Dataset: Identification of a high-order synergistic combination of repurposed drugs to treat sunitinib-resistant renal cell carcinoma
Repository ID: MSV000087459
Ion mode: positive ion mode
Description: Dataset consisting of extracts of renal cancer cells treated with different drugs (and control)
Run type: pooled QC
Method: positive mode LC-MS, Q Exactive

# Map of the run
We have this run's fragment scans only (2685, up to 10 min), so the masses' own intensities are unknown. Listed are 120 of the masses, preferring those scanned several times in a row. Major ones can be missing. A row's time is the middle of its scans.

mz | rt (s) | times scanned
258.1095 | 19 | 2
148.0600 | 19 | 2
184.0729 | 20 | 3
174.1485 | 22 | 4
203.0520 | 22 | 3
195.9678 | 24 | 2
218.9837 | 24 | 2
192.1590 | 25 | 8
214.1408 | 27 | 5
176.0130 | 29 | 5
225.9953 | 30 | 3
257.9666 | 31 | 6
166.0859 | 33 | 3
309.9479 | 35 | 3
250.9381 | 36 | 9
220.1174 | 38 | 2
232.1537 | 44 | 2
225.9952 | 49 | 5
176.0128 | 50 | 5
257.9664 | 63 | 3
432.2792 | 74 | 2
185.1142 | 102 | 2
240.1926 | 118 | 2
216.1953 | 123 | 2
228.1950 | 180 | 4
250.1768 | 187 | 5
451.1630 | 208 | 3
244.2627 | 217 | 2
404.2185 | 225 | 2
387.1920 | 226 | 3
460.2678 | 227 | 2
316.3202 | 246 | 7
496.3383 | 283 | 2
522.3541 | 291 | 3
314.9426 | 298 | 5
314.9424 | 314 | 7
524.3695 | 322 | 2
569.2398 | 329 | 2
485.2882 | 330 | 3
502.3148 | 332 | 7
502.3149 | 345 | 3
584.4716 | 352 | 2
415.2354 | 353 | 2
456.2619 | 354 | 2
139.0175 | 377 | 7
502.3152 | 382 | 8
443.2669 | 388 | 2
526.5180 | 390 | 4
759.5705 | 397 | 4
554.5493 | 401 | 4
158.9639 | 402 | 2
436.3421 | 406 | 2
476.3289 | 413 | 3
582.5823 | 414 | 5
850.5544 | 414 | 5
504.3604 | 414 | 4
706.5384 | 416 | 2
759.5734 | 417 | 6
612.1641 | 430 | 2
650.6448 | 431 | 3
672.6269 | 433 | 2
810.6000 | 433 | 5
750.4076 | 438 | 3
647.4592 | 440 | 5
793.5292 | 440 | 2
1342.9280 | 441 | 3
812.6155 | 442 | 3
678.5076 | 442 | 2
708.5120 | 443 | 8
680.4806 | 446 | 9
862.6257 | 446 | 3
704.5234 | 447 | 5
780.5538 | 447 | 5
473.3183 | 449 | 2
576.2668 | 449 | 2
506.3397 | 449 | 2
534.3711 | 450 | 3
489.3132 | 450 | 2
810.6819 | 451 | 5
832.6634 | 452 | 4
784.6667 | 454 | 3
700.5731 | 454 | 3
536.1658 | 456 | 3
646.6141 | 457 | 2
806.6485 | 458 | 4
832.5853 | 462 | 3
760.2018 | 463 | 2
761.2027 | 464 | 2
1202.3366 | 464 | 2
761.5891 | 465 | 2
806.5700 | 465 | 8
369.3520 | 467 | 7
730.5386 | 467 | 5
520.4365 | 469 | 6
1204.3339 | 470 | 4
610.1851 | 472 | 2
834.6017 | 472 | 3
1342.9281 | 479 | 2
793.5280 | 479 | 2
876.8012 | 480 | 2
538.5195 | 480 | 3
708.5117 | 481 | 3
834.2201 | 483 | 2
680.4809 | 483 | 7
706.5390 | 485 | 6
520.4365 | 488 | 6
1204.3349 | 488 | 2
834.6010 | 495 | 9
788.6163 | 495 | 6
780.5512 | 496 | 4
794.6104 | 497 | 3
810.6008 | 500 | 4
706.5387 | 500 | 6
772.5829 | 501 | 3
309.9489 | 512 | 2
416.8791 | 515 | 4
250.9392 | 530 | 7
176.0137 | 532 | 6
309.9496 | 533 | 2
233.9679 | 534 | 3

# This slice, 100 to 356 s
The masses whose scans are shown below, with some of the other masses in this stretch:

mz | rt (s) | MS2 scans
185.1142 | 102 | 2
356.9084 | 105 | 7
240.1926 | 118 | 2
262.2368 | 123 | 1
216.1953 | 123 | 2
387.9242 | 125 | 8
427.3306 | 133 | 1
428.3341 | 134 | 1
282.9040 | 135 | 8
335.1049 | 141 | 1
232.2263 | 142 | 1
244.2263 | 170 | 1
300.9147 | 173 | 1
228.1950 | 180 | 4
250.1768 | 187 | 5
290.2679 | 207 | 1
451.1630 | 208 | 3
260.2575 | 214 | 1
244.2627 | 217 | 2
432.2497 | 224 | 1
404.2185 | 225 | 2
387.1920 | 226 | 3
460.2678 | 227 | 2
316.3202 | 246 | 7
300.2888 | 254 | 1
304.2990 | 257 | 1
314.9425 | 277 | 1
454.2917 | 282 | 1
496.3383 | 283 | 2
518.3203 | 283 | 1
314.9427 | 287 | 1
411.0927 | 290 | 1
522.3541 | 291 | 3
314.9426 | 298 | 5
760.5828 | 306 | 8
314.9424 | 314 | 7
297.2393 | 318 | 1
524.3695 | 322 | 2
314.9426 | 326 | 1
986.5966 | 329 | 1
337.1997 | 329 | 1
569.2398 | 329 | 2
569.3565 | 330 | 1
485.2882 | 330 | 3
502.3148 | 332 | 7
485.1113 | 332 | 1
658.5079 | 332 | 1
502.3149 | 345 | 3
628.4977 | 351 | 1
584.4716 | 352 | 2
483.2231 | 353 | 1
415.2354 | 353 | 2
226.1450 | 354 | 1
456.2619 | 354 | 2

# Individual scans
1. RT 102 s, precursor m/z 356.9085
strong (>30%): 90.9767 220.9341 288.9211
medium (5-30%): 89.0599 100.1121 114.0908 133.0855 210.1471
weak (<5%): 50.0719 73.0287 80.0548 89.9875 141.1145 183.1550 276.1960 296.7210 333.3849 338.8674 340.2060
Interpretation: Low-mass fragments fit 100.1121 C6H14N+, 89.0599 C4H9O2+.

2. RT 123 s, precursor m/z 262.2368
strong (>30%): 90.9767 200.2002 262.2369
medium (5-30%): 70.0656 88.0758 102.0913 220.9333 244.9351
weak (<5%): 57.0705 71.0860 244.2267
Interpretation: Composition C14H32NO3+; not identified further.

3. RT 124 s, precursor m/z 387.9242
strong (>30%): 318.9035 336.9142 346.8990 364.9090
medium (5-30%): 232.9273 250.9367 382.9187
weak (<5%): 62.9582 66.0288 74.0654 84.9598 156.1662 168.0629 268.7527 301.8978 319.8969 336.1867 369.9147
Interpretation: Reads as inorganic or metal-containing ion.

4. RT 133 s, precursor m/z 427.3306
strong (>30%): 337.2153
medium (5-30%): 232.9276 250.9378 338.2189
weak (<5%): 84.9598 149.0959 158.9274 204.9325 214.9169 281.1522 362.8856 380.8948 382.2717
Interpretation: Ion C27H43N2O2+, likely [M+H]+ of C27H42N2O2; structure open. Some main peaks are unassigned, so the spectrum may be mixed.

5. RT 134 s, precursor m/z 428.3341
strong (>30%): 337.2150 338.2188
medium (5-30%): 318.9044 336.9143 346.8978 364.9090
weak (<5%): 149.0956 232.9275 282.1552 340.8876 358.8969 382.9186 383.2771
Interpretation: Tentative composition C27H43N2O2+. The selected precursor is its M+1 isotope peak.

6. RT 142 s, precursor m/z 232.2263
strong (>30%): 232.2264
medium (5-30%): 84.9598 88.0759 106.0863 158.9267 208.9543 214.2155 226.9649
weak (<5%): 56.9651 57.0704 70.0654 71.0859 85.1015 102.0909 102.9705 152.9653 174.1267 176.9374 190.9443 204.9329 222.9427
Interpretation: Precursor loses H2O to 214.2155. Low-mass fragments fit 106.0863 C4H12NO2+, 88.0759 C4H10NO+, 85.1015 C6H13+, 71.0859 C5H11+, 57.0704 C4H9+.

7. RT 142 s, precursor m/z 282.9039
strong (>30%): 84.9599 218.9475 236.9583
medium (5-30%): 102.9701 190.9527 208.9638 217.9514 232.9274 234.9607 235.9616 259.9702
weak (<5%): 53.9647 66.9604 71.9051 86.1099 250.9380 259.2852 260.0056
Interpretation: Reads as inorganic or metal-containing ion.

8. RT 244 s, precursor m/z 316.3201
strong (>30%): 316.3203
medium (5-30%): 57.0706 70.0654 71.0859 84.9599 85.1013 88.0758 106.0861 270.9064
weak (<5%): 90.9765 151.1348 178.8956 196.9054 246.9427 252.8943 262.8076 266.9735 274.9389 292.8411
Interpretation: Composition C19H42NO2+; not identified further.
Peak assignments:
57.0706 = C4H9+
71.0859 = C5H11+
85.1013 = C6H13+
316.3203 = precursor

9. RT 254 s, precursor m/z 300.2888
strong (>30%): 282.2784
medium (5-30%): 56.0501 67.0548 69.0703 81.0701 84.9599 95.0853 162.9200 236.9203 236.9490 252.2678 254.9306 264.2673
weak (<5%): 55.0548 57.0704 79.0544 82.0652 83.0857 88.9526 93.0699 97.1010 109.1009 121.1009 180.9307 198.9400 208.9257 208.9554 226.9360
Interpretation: Ion C18H38NO2+, likely [M+H]+ of C18H37NO2; structure open. Class: Fatty Acyls.
Possible structures for C18H37NO2 [M+H]+ (probability):
3-dehydro-sphinganine, CCCCCCCCCCCCCCCC(=O)C(N)CO: 9%
other: 91%
Peak assignments:
55.0548 = C4H7+
56.0501 = C3H6N+
57.0704 = C4H9+
67.0548 = C5H7+
69.0703 = C5H9+
81.0701 = C6H9+
83.0857 = C6H11+
93.0699 = C7H9+
95.0853 = C7H11+
252.2678 = C17H34N+
264.2673 = C18H34N+
282.2784 = C18H36NO+

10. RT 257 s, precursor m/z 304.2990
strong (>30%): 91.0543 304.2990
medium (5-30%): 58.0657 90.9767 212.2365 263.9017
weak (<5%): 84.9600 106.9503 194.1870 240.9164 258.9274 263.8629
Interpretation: [M]+ of C21H38N: Benzododecinium, CCCCCCCCCCCC[N+](C)(C)Cc1ccccc1, or an isomer much like it. Class: Benzene and substituted derivatives.
Peak assignments:
58.0657 = C3H8N+
91.0543 = C7H7+
212.2365 = C14H30N+
304.2990 = precursor

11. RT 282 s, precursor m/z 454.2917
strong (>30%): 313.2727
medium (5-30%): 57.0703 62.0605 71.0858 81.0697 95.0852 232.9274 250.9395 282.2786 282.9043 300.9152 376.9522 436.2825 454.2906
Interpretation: lysophosphatidylethanolamine; LPE 16:0; C21H44NO7P; [M+H]+.
Peak assignments:
57.0703 = C4H9+
62.0605 = C2H8NO+
71.0858 = C5H11+
81.0697 = C6H9+
95.0852 = C7H11+
282.2786 = C18H36NO+
313.2727 = C19H37O3+
436.2825 = C21H43NO6P+
454.2906 = precursor

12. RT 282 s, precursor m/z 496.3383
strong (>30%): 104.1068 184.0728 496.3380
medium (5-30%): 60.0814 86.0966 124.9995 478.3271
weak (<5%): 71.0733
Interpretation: Fragments are those of a lysophosphatidylcholine. Mass fits LPC 16:0, C24H50NO7P, as [M+H]+. The spectrum gives chain length, not branching or attachment site.
Peak assignments:
60.0814 = C3H10N+
86.0966 = C5H12N+
104.1068 = C5H14NO+
124.9995 = C2H6O4P+
184.0728 = C5H15NO4P+
478.3271 = C24H49NO6P+
496.3380 = precursor

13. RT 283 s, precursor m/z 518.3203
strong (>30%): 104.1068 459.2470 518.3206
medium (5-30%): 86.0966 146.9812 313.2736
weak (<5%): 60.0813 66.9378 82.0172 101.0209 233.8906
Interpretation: Appears at about the same time as scan 12, and together they fit one molecule, C24H50NO7P, as [M+H]+ there and [M+Na]+ here. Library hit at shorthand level: LPC 16:0 | C24H50NO7P | [M+Na]+. Belongs to lysophosphatidylcholine.
Peak assignments:
86.0966 = C5H12N+
104.1068 = C5H14NO+
146.9812 = C2H5NaO4P+
313.2736 = C19H37O3+
459.2470 = C21H41NaO7P+
518.3206 = precursor

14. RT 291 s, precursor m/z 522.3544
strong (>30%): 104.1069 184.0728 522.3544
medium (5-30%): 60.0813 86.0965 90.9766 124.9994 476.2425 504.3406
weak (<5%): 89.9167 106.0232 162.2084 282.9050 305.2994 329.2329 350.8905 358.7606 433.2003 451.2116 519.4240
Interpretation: lysophosphatidylcholine; LPC 18:1; C26H52NO7P; [M+H]+.
Peak assignments:
60.0813 = C3H10N+
86.0965 = C5H12N+
104.1069 = C5H14NO+
124.9994 = C2H6O4P+
184.0728 = C5H15NO4P+
504.3406 = C26H51NO6P+
522.3544 = precursor

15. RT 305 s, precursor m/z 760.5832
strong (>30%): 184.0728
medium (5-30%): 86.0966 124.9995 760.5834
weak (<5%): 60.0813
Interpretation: Level 3: PC 34:1 | C42H82NO8P | [M+H]+.
Peak assignments:
86.0966 = C5H12N+
124.9995 = C2H6O4P+
184.0728 = C5H15NO4P+
760.5834 = precursor

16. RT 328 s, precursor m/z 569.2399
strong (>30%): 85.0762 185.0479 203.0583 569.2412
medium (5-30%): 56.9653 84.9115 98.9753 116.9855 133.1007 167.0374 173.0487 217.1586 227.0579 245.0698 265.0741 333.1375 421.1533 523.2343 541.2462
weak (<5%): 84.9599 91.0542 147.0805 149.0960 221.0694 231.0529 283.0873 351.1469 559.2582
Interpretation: Precursor loses CO to 541.2462, CH2O2 to 523.2343. Low-mass fragments fit 85.0762 C4H9N2+.

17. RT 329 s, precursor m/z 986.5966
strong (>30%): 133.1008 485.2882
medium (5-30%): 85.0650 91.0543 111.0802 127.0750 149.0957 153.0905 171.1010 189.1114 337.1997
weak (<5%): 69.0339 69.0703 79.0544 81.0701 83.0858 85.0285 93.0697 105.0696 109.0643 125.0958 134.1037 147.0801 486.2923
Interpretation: Likely CCCc1ccc(C2OC(C(O)CO)C3OC(c4ccc(CCC)cc4)OC(CCC)C3O2)cc1 (C29H40O6, [2M+NH4]+). Class: Benzene and substituted derivatives. Another ion of the same compound would help confirm this.
Peak assignments:
81.0701 = C6H9+
85.0650 = C5H9O+
91.0543 = C7H7+ benzyl/tropylium
109.0643 = C7H9O+
111.0802 = C7H11O+
127.0750 = C7H11O2+
133.1008 = C10H13+
149.0957 = C10H13O+
153.0905 = C9H13O2+
171.1010 = C9H15O3+
189.1114 = C9H17O4+
337.1997 = C19H29O5+

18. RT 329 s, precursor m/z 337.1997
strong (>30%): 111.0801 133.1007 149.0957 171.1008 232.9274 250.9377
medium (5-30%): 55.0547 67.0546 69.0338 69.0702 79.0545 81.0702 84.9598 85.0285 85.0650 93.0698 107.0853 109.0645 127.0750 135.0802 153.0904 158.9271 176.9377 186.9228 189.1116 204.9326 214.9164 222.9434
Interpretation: Low-mass fragments fit 85.0285 C4H5O2+, 81.0702 C6H9+, 79.0545 C6H7+, 69.0702 C5H9+, 67.0546 C5H7+, 55.0547 C4H7+.

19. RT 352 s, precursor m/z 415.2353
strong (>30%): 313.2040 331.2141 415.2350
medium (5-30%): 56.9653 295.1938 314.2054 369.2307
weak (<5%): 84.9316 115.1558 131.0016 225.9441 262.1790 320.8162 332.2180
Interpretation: Precursor loses CH2O2 to 369.2307. Tentative formulas, best first: C22H31N4O4+, score 0.23.

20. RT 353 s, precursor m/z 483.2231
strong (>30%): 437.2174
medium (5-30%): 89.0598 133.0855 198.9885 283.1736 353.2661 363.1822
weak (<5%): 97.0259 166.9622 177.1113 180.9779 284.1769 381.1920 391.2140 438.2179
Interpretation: Precursor loses CH2O2 to 437.2174. Low-mass fragments fit 89.0598 C4H9O2+. Possible markers: 89.0598 (polyethylene glycol unit).

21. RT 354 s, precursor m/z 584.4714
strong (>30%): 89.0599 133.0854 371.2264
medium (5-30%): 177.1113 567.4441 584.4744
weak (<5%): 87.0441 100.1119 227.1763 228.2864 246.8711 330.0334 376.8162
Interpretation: [M+NH4]+ of C30H62O9; a weak lead is CCCCCCCCCCCCCCOCCOCCOCCOCCOCCOCCOCCOCCO or something close to it. Class: Organooxygen compounds.
Peak assignments:
89.0599 = C4H9O2+
133.0854 = C6H13O3+
177.1113 = C8H17O4+
371.2264 = C16H35O9+
567.4441 = C30H63O9+
584.4744 = precursor

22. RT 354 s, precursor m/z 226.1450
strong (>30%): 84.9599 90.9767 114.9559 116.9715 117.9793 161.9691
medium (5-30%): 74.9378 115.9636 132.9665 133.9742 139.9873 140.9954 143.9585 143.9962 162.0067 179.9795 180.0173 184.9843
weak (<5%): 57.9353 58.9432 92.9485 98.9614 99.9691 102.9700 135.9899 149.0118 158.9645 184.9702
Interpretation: Reads as inorganic or metal-containing ion.

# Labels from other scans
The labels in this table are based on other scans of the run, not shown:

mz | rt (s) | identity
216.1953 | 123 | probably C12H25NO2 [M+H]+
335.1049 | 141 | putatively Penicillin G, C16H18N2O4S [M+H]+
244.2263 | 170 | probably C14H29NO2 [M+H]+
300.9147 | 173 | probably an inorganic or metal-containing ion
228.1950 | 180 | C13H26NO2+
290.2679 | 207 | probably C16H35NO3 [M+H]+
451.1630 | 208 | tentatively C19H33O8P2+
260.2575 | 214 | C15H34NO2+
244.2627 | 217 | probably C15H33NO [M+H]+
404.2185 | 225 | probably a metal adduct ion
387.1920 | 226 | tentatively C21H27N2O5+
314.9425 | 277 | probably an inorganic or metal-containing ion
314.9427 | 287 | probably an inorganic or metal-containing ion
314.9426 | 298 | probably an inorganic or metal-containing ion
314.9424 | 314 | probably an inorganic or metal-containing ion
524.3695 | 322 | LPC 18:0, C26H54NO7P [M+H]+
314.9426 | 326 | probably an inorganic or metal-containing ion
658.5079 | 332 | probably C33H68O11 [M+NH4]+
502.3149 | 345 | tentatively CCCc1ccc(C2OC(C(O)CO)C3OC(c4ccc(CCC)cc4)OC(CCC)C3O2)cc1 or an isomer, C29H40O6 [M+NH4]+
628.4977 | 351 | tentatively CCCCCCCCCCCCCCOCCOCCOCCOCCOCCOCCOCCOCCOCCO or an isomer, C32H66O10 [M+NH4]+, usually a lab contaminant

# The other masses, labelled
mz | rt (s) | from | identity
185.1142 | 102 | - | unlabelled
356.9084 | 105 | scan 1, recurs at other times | unlabelled (perhaps background, or a peak's tail)
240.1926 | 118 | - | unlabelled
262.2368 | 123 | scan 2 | probably C14H32NO3+
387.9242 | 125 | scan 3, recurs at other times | probably an inorganic or metal-containing ion (perhaps background, or a peak's tail)
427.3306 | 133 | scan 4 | probably C27H42N2O2 [M+H]+ (the spectrum may be mixed)
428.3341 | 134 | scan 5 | perhaps an isotope peak of C27H43N2O2+
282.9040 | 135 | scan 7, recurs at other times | probably an inorganic or metal-containing ion (perhaps background, or a peak's tail)
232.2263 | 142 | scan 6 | unlabelled
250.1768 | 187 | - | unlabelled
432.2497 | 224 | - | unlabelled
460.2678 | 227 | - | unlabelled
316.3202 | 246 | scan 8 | C19H42NO2+
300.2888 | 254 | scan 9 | probably C18H37NO2 [M+H]+
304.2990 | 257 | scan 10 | Benzododecinium or an isomer, C21H38N [M]+, usually a lab contaminant
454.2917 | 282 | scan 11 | LPE 16:0, C21H44NO7P [M+H]+
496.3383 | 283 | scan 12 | LPC 16:0, C24H50NO7P [M+H]+
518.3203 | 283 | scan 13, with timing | probably [M+Na]+ of the molecule that gives 496.3383 (LPC 16:0)
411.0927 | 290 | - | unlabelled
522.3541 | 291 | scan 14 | LPC 18:1, C26H52NO7P [M+H]+
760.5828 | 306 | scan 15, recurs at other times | PC 34:1, C42H82NO8P [M+H]+ (perhaps background, or a peak's tail)
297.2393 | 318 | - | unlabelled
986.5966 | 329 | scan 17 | likely CCCc1ccc(C2OC(C(O)CO)C3OC(c4ccc(CCC)cc4)OC(CCC)C3O2)cc1, C29H40O6 [2M+NH4]+
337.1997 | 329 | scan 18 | unlabelled
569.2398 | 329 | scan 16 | unlabelled
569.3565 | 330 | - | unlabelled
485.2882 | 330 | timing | probably [M+H]+ of the molecule that gives 986.5966 (C29H40O6)
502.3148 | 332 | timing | probably [M+NH4]+ of the molecule that gives 986.5966 (C29H40O6)
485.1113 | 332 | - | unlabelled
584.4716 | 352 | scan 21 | tentatively CCCCCCCCCCCCCCOCCOCCOCCOCCOCCOCCOCCOCCO or an isomer, C30H62O9 [M+NH4]+, usually a lab contaminant
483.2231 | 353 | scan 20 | unlabelled
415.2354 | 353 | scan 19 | unlabelled
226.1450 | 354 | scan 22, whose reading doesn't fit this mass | unlabelled
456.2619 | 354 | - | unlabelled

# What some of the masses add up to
- At 283 s, 2 masses probably come from one molecule, LPC 16:0 (C24H50NO7P): 496.3383 [M+H]+ and 518.3203 [M+Na]+.
- At 329 s, 3 masses probably come from one molecule, likely CCCc1ccc(C2OC(C(O)CO)C3OC(c4ccc(CCC)cc4)OC(CCC)C3O2)cc1 (C29H40O6): 986.5966 [2M+NH4]+, 485.2882 [M+H]+ and 502.3148 [M+NH4]+.